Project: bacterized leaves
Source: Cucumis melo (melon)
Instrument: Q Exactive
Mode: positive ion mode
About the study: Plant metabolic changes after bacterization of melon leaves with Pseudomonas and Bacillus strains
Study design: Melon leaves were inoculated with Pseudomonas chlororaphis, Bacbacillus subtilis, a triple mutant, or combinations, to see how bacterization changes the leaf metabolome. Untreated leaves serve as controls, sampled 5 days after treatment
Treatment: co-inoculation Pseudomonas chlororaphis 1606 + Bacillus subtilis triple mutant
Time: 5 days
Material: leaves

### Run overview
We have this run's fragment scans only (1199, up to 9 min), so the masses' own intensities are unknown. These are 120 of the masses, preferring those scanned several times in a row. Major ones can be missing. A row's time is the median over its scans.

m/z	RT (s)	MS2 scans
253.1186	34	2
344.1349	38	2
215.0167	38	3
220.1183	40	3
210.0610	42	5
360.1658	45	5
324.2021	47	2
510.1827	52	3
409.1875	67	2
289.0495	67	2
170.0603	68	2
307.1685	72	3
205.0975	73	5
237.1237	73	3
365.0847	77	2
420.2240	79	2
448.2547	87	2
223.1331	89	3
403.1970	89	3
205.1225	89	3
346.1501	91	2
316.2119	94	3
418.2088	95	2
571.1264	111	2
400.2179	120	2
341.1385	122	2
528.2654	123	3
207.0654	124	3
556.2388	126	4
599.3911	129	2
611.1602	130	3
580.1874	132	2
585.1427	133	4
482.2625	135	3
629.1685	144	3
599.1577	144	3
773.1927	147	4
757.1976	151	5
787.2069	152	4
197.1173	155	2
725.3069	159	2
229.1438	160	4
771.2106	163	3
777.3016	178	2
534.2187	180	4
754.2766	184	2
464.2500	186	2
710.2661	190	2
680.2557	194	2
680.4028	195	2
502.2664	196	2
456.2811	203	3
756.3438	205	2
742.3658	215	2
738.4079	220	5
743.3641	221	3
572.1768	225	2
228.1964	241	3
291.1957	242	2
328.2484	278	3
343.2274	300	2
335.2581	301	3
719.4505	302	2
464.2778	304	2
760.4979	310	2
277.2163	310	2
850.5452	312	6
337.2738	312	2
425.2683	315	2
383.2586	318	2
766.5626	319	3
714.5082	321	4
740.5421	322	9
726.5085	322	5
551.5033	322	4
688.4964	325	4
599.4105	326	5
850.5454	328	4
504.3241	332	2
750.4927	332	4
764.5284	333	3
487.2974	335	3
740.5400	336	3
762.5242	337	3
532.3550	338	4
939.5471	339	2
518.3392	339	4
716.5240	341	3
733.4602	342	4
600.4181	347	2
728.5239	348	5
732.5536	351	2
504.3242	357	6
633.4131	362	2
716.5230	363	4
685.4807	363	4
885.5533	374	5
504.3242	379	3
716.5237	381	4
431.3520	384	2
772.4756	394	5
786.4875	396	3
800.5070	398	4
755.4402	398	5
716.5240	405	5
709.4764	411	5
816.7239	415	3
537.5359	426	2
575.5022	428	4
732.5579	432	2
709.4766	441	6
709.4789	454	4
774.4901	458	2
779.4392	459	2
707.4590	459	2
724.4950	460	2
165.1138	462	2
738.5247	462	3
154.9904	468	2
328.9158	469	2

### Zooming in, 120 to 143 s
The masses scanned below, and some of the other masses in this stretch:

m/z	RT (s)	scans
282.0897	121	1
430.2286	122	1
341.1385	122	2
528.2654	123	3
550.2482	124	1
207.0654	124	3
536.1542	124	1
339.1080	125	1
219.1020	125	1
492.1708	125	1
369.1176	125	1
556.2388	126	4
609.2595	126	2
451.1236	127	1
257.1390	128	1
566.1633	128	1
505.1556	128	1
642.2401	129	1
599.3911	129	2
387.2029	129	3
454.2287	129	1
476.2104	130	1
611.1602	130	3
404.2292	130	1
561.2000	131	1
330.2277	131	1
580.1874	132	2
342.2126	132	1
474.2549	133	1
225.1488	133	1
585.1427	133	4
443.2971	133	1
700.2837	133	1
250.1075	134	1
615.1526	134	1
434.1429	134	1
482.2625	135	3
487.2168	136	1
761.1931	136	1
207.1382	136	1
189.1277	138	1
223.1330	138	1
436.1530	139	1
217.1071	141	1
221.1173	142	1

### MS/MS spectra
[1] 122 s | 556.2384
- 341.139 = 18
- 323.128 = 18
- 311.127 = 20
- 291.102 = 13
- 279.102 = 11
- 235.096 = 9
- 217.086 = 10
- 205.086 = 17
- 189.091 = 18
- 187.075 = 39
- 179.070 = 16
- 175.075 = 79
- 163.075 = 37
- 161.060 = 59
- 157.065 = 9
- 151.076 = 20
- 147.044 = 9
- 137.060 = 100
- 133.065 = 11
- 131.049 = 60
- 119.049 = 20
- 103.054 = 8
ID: [M+NH4]+ of C26H34O12; a weak lead is COc1cc(C(OC2OC(CO)C(O)C(O)C2O)C(CO)Oc2ccc(C=CCO)cc2OC)ccc1O or something close to it. (p = 0.53).
Peaks: 291.102 C19H15O3+; 279.102 C18H15O3+; 235.096 C13H15O4+; 217.086 C13H13O3+; 205.086 C12H13O3+; 189.091 C12H13O2+; 187.075 C12H11O2+; 179.070 C10H11O3+; 175.075 C11H11O2+; 163.075 C10H11O2+; 161.060 C10H9O2+; 157.065 C11H9O+; 151.076 C9H11O2+; 147.044 C9H7O2+; 137.060 C8H9O2+; 133.065 C9H9O+; 131.049 C9H7O+; 119.049 C8H7O+; 103.054 C8H7+

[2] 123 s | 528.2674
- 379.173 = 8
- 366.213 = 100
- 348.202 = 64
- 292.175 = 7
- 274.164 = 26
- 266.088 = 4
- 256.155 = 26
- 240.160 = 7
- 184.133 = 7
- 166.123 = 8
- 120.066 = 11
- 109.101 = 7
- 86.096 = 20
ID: Likely formula C22H41NO13 ([M+H]+, ion C22H42NO13+). (p = 0.83).
Peaks: 366.213 C16H32NO8+; 348.202 C16H30NO7+; 292.175 C13H26NO6+; 274.164 C13H24NO5+; 256.155 C13H22NO4+; 240.160 C13H22NO3+; 184.133 C10H18NO2+; 166.123 C10H16NO+; 120.066 C4H10NO3+; 109.101 C8H13+; 86.096 C5H12N+

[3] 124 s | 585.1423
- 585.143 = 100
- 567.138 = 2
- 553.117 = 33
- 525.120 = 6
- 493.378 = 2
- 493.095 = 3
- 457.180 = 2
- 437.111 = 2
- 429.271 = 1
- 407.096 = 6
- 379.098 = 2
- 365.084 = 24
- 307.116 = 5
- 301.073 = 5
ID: Ion formula probably C23H30NaO16+. (p = 0.66).
Peaks: 585.143 C23H30NaO16+ precursor; 553.117 C22H26NaO15+ loss of CH4O; 525.120 C21H26NaO14+ loss of C2H4O2; 493.095 C20H22NaO13+ loss of C3H8O3; 365.084 C15H18NaO9+; 307.116 C14H20NaO6+

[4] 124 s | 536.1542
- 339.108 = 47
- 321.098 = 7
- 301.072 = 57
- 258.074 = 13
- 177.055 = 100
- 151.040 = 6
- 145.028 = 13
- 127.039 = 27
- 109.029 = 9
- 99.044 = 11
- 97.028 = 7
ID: Small ions: 127.039 C6H7O3+, 109.029 C6H5O2+, 99.044 C5H7O2+, 97.028 C5H5O2+.

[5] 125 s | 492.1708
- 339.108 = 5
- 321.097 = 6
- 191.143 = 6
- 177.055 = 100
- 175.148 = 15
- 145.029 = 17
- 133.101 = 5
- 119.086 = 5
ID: Likely formula C20H26O13 ([M+NH4]+, ion C20H30NO13+). (p = 0.98).
Ranked candidates for C20H26O13 [M+NH4]+: COc1cc(C=CC(=O)OCC2OC(OCC(O)C(O)C(=O)O)C(O)C(O)C2O)ccc1O (in silico) (12%); COc1cc(C=CC(=O)OCC2OC(OC(C(=O)O)C(O)CO)C(O)C(O)C2O)ccc1O (in silico) (3%); not listed (85%)
Peaks: 339.108 C16H19O8+; 191.143 C13H19O+; 177.055 C10H9O3+; 175.148 C13H19+; 145.029 C9H5O2+; 133.101 C10H13+; 119.086 C9H11+

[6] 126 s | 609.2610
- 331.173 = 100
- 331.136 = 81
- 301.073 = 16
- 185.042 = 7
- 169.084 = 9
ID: Formula candidates: C31H42N2NaO7S+ 0.27.

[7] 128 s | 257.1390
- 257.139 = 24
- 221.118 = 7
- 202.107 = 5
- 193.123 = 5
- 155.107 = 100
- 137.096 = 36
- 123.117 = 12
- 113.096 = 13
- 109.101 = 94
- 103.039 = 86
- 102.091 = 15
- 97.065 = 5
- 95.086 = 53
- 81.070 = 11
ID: Ion formula probably C13H21O5+. (p = 0.58).
Peaks: 257.139 C13H21O5+ precursor; 221.118 C13H17O3+ loss of 2 H2O; 193.123 C12H17O2+ loss of CH2O2 + H2O; 155.107 C9H15O2+; 137.096 C9H13O+; 123.117 C9H15+; 113.096 C7H13O+; 109.101 C8H13+; 103.039 C4H7O3+; 97.065 C6H9O+; 95.086 C7H11+; 81.070 C6H9+

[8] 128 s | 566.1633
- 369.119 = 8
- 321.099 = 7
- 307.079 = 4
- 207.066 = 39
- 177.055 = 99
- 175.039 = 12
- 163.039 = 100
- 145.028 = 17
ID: Formula candidates: C27H29NNaO11+ 0.36.

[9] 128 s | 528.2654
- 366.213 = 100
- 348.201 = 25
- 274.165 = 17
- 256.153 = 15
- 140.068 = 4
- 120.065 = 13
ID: Likely formula C22H41NO13 ([M+H]+, ion C22H42NO13+). (p = 0.85).
Peaks: 366.213 C16H32NO8+; 348.201 C16H30NO7+; 274.165 C13H24NO5+; 120.065 C4H10NO3+

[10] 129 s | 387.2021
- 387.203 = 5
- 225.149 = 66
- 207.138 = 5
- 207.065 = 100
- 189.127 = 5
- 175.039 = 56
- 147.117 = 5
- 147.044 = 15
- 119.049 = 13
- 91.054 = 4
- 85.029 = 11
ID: Likely formula C19H30O8 ([M+H]+, ion C19H31O8+). (p = 0.98).
Ranked candidates for C19H30O8 [M+H]+: CC1=CC(=O)CC(C)(C)C1=CC(O)C(C)OC1OC(CO)C(O)C(O)C1O (10%); not listed (90%)
Peaks: 387.203 C19H31O8+ precursor; 225.149 C13H21O3+; 207.138 C13H19O2+; 207.065 C11H11O4+; 189.127 C13H17O+; 175.039 C10H7O3+; 147.117 C11H15+; 147.044 C9H7O2+; 119.049 C8H7O+; 91.054 C7H7+; 85.029 C4H5O2+

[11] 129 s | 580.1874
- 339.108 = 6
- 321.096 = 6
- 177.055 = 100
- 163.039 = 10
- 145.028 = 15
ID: Likely formula C23H30O16 ([M+NH4]+, ion C23H34NO16+). This ion alone may not settle the call. (p = 0.79).
Peaks: 339.108 C16H19O8+; 321.096 C16H17O7+; 177.055 C10H9O3+; 163.039 C9H7O3+; 145.028 C9H5O2+

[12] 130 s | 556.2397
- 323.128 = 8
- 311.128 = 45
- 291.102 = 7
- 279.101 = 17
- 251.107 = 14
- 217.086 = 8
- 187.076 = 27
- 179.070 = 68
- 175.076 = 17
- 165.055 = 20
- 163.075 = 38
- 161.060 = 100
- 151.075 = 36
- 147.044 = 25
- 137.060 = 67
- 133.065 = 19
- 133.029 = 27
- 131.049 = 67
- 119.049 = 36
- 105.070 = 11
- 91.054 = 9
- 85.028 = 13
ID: [M+NH4]+ of C26H34O12; a weak lead is COc1cc(C(OC2OC(CO)C(O)C(O)C2O)C(CO)Oc2ccc(C=CCO)cc2OC)ccc1O or something close to it. (p = 0.53).
Peaks: 291.102 C19H15O3+; 279.101 C18H15O3+; 251.107 C17H15O2+; 217.086 C13H13O3+; 187.076 C12H11O2+; 179.070 C10H11O3+; 175.076 C11H11O2+; 165.055 C9H9O3+; 163.075 C10H11O2+; 161.060 C10H9O2+; 151.075 C9H11O2+; 147.044 C9H7O2+; 137.060 C8H9O2+; 133.065 C9H9O+; 133.029 C8H5O2+; 131.049 C9H7O+; 119.049 C8H7O+; 105.070 C8H9+; 91.054 C7H7+; 85.028 C4H5O2+

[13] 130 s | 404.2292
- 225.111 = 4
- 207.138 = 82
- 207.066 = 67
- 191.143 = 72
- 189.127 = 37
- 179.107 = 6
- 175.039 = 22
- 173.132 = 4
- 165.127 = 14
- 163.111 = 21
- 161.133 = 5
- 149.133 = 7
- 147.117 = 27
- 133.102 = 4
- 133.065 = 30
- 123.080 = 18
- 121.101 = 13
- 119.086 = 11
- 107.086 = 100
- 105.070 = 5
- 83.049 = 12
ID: Appears at about the same time as scan 10, and the two masses fit one molecule, C19H30O8, as [M+H]+ there and [M+NH4]+ here. The ion is then C19H34NO8+.
Peaks: 225.111 C12H17O4+; 207.138 C13H19O2+; 207.066 C11H11O4+; 191.143 C13H19O+; 189.127 C13H17O+; 179.107 C11H15O2+; 175.039 C10H7O3+; 173.132 C13H17+; 165.127 C11H17O+; 163.111 C11H15O+; 161.133 C12H17+; 149.133 C11H17+; 147.117 C11H15+; 133.102 C10H13+; 133.065 C9H9O+; 123.080 C8H11O+; 121.101 C9H13+; 119.086 C9H11+; 107.086 C8H11+; 105.070 C8H9+; 83.049 C5H7O+

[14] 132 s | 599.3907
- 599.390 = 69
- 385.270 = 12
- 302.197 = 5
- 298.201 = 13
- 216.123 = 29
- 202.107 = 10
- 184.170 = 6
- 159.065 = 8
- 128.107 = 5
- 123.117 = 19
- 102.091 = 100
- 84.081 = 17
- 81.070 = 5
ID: Small ions: 159.065 C7H11O4+, 123.117 C9H15+, 102.091 C5H12NO+, 84.081 C5H10N+, 81.070 C6H9+. Formula candidates: C31H55N2O9+ 0.37.

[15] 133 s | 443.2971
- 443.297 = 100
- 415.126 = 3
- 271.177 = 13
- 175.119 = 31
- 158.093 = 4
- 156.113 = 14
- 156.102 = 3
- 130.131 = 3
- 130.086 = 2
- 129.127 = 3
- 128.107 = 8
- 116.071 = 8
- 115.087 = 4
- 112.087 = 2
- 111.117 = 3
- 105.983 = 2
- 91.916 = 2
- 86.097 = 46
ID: Likely formula C20H38N6O5 ([M+H]+, ion C20H39N6O5+). (p = 0.96).
Peaks: 443.297 C20H39N6O5+ precursor; 271.177 C12H23N4O3+; 175.119 C6H15N4O2+; 158.093 C6H12N3O2+; 156.113 C7H14N3O+; 156.102 C8H14NO2+; 130.086 C6H12NO2+; 129.127 C8H17O+; 128.107 C7H14NO+; 116.071 C5H10NO2+; 115.087 C5H11N2O+; 112.087 C5H10N3+; 111.117 C8H15+; 86.097 C5H12N+

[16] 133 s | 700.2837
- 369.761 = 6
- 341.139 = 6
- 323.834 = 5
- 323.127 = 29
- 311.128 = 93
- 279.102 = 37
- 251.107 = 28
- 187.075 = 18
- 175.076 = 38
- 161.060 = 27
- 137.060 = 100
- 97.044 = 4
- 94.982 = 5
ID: [M+NH4]+ of C32H42O16; a weak lead is COc1cc(C2Oc3c(OC)cc(C=CCOC4OC(CO)C(O)C(O)C4O)cc3C2CO)ccc1OC1OC(CO)C(O)C(O)C1O or something close to it. (p = 0.53). Class: 2-arylbenzofuran flavonoids.
Peaks: 341.139 C20H21O5+; 323.127 C20H19O4+; 311.128 C19H19O4+; 279.102 C18H15O3+; 251.107 C17H15O2+; 187.075 C12H11O2+; 175.076 C11H11O2+; 161.060 C10H9O2+; 137.060 C8H9O2+

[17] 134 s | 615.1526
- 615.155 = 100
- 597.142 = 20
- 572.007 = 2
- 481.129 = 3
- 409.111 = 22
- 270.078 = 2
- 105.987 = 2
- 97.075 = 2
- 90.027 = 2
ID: Best formula C29H25F3N4O6S as [M+H]+; not identified further.
Peaks: 615.155 C29H26F3N4O6S+ precursor; 597.142 C29H24F3N4O5S+ loss of H2O

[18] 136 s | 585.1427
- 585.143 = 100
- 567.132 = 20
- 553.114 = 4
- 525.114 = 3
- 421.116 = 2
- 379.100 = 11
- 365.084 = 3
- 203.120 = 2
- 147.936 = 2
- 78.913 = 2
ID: Elutes with scan 11, and together they fit one molecule, C23H30O16, as [M+NH4]+ there and [M+Na]+ here. So this ion is probably C23H30NaO16+.
Peaks: 585.143 C23H30NaO16+ precursor; 567.132 C23H28NaO15+ loss of H2O; 379.100 C16H20NaO9+; 365.084 C15H18NaO9+

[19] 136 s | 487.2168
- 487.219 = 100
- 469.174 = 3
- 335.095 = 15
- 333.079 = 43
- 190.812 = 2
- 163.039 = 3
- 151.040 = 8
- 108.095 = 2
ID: Formula candidates: C21H36NaO11+ 0.20.

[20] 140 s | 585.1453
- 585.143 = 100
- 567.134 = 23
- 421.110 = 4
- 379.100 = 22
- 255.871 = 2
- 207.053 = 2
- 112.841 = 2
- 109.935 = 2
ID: Appears at about the same time as scan 11, and the two masses fit one molecule, C23H30O16, as [M+NH4]+ there and [M+Na]+ here. That would make the ion C23H30NaO16+.
Peaks: 585.143 C23H30NaO16+ precursor; 567.134 C23H28NaO15+ loss of H2O; 421.110 C18H22NaO10+; 379.100 C16H20NaO9+

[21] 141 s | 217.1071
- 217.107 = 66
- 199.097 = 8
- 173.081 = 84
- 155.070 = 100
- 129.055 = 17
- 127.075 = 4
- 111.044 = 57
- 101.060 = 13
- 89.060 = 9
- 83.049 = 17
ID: Tentatively Lactone G (AA-DEG), O=C1CCCCC(=O)OCCOCCO1 (C10H16O5, [M+H]+). (p = 0.62).
Ranked candidates for C10H16O5 [M+H]+: Lactone G (AA-DEG), O=C1CCCCC(=O)OCCOCCO1 (62%); not listed (38%)
Peaks: 217.107 C10H17O5+ precursor; 199.097 C10H15O4+ loss of H2O; 173.081 C8H13O4+ loss of C2H4O; 155.070 C8H11O3+ loss of C2H6O2; 129.055 C6H9O3+ loss of C4H8O2; 127.075 C7H11O2+ loss of C3H6O3; 111.044 C6H7O2+; 101.060 C5H9O2+; 89.060 C4H9O2+; 83.049 C5H7O+

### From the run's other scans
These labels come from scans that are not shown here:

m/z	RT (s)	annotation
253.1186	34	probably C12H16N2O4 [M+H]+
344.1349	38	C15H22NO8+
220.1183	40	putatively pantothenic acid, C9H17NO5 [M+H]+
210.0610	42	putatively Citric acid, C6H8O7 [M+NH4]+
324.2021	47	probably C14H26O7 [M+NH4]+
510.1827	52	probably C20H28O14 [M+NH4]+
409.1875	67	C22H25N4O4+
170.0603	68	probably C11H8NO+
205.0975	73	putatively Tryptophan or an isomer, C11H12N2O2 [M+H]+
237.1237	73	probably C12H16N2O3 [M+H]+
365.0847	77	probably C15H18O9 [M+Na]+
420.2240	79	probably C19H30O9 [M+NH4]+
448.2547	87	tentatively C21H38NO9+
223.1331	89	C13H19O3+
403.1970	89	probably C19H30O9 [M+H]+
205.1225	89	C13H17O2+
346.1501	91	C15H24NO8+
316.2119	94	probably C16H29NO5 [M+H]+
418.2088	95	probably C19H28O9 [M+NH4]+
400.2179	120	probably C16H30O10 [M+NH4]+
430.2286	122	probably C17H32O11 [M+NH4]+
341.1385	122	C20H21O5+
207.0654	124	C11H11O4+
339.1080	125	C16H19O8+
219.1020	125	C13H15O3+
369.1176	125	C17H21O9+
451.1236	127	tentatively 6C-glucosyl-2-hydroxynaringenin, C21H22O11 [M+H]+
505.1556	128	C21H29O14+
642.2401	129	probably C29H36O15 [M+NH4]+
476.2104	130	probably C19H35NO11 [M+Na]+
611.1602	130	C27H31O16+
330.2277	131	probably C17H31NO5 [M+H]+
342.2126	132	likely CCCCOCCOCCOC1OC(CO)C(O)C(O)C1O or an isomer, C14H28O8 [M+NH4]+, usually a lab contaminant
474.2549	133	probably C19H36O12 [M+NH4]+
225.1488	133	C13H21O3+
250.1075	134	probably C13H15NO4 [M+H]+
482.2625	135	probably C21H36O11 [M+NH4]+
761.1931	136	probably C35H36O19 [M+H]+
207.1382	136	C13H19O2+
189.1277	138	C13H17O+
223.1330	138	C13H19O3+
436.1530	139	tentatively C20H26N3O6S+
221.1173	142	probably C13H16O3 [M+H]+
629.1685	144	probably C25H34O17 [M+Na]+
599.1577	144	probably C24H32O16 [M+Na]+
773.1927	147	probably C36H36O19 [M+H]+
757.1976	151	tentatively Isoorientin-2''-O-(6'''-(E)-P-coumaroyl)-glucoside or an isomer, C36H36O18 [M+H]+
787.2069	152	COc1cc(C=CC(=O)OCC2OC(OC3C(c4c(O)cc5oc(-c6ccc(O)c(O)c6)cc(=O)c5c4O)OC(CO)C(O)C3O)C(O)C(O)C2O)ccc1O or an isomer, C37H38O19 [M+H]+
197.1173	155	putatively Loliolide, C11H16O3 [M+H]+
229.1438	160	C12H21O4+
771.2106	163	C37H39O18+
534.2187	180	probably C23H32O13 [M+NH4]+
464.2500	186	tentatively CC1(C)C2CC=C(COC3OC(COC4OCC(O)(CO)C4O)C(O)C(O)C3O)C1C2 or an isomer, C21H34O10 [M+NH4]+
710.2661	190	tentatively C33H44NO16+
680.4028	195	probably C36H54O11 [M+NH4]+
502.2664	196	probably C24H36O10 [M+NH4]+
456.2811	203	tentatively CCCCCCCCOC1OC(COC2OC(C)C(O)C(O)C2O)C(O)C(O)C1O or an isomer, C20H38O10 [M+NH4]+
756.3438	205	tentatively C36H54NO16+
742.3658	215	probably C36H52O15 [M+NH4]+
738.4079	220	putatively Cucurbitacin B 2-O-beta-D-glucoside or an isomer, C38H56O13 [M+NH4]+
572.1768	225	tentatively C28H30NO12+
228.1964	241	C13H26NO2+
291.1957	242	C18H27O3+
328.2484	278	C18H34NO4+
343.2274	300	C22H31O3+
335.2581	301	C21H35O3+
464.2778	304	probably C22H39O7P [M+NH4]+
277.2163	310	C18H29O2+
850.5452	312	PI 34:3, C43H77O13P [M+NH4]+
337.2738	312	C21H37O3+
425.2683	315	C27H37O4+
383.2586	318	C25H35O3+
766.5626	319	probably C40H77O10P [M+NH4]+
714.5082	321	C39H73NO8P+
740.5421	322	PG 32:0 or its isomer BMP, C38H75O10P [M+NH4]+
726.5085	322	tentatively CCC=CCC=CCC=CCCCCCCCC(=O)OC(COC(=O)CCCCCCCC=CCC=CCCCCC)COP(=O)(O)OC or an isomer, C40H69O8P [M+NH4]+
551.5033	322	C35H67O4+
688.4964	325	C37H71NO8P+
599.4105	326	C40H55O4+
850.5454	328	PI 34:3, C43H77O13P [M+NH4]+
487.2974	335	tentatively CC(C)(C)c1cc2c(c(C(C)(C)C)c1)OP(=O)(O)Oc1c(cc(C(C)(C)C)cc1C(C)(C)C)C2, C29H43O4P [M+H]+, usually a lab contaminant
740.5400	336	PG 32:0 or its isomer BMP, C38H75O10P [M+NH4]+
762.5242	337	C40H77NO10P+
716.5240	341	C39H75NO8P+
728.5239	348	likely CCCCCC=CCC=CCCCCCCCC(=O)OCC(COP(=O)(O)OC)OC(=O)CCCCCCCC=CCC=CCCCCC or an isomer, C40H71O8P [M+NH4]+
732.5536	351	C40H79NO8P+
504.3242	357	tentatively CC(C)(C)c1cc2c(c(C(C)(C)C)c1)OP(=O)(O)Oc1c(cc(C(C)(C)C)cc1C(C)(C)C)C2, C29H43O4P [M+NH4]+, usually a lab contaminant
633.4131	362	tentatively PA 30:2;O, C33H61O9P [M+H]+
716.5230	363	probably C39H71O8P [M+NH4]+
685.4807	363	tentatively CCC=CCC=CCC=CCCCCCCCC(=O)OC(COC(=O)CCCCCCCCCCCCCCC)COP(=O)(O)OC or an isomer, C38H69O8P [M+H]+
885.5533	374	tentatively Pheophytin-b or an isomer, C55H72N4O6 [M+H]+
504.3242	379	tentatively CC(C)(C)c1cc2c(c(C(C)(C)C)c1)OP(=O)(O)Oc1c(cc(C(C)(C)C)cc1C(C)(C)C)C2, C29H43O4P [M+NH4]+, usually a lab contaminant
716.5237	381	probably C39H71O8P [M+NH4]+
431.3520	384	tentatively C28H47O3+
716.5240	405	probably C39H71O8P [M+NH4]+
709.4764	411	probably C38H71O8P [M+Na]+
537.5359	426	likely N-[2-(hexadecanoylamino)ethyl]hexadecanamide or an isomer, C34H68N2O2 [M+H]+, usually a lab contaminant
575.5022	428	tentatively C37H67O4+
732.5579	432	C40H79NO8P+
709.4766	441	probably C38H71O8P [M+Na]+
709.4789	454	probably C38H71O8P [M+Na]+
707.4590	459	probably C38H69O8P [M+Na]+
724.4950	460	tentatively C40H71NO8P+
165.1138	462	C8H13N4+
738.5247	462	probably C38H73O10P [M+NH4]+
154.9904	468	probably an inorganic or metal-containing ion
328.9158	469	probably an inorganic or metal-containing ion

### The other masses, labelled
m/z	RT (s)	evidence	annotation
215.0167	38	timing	probably [M+Na]+ of the molecule that gives 210.0610 (putatively Citric acid)
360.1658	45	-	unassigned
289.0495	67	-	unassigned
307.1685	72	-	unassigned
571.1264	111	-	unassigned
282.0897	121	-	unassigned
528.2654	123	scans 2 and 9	probably C22H41NO13 [M+H]+
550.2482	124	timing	probably [M+Na]+ of the molecule that gives 528.2654 (C22H41NO13)
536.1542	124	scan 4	unassigned
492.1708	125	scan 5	probably C20H26O13 [M+NH4]+
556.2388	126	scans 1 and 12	tentatively COc1cc(C(OC2OC(CO)C(O)C(O)C2O)C(CO)Oc2ccc(C=CCO)cc2OC)ccc1O or an isomer, C26H34O12 [M+NH4]+
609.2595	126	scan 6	unassigned
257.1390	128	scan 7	tentatively C13H21O5+
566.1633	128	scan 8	unassigned
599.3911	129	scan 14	unassigned
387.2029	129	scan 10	probably C19H30O8 [M+H]+
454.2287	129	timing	probably [M+H]+ of the molecule that gives 476.2104 (C19H35NO11)
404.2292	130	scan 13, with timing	probably [M+NH4]+ of the molecule that gives 387.2029 (C19H30O8)
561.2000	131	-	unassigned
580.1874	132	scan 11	probably C23H30O16 [M+NH4]+
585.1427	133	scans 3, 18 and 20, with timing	probably [M+Na]+ of the molecule that gives 580.1874 (C23H30O16)
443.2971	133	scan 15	probably C20H38N6O5 [M+H]+
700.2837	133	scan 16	tentatively COc1cc(C2Oc3c(OC)cc(C=CCOC4OC(CO)C(O)C(O)C4O)cc3C2CO)ccc1OC1OC(CO)C(O)C(O)C1O or an isomer, C32H42O16 [M+NH4]+
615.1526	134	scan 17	probably C29H25F3N4O6S [M+H]+
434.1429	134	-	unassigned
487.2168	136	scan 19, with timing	probably [M+Na]+ of the molecule that gives 482.2625 (C21H36O11)
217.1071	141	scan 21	tentatively Lactone G (AA-DEG), C10H16O5 [M+H]+, usually a lab contaminant
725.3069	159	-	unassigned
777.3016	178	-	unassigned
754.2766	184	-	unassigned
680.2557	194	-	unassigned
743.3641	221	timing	probably [M+Na]+ of the molecule that gives 738.4079 (putatively Cucurbitacin B 2-O-beta-D-glucoside or an isomer)
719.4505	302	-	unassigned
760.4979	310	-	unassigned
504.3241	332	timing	probably [M+NH4]+ of the molecule that gives 487.2974 (C29H43O4P), usually a lab contaminant
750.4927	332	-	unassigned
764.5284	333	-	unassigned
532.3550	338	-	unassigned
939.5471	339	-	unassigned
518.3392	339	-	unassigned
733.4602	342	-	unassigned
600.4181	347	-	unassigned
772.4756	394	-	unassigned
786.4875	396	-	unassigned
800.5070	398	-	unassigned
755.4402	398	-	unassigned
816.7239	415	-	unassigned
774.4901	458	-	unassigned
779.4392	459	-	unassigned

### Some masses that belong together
- At 42 s, 2 masses probably come from one molecule, putatively Citric acid (C6H8O7): 210.0610 [M+NH4]+ and 215.0167 [M+Na]+.
- At 123 s, 2 masses probably come from one molecule, C22H41NO13: 528.2654 [M+H]+ and 550.2482 [M+Na]+.
- At 129 s, 2 masses probably come from one molecule, C19H30O8: 387.2029 [M+H]+ and 404.2292 [M+NH4]+.
- At 130 s, 2 masses probably come from one molecule, C19H35NO11: 476.2104 [M+Na]+ and 454.2287 [M+H]+.
- At 132 s, 2 masses probably come from one molecule, C23H30O16: 580.1874 [M+NH4]+ and 585.1427 [M+Na]+.
- At 135 s, 2 masses probably come from one molecule, C21H36O11: 482.2625 [M+NH4]+ and 487.2168 [M+Na]+.
- At 220 s, 2 masses probably come from one molecule, putatively Cucurbitacin B 2-O-beta-D-glucoside or an isomer (C38H56O13): 738.4079 [M+NH4]+ and 743.3641 [M+Na]+.
- At 335 s, 2 masses probably come from one molecule, tentatively CC(C)(C)c1cc2c(c(C(C)(C)C)c1)OP(=O)(O)Oc1c(cc(C(C)(C)C)cc1C(C)(C)C)C2 (C29H43O4P), usually a lab contaminant: 487.2974 [M+H]+ and 504.3241 [M+NH4]+.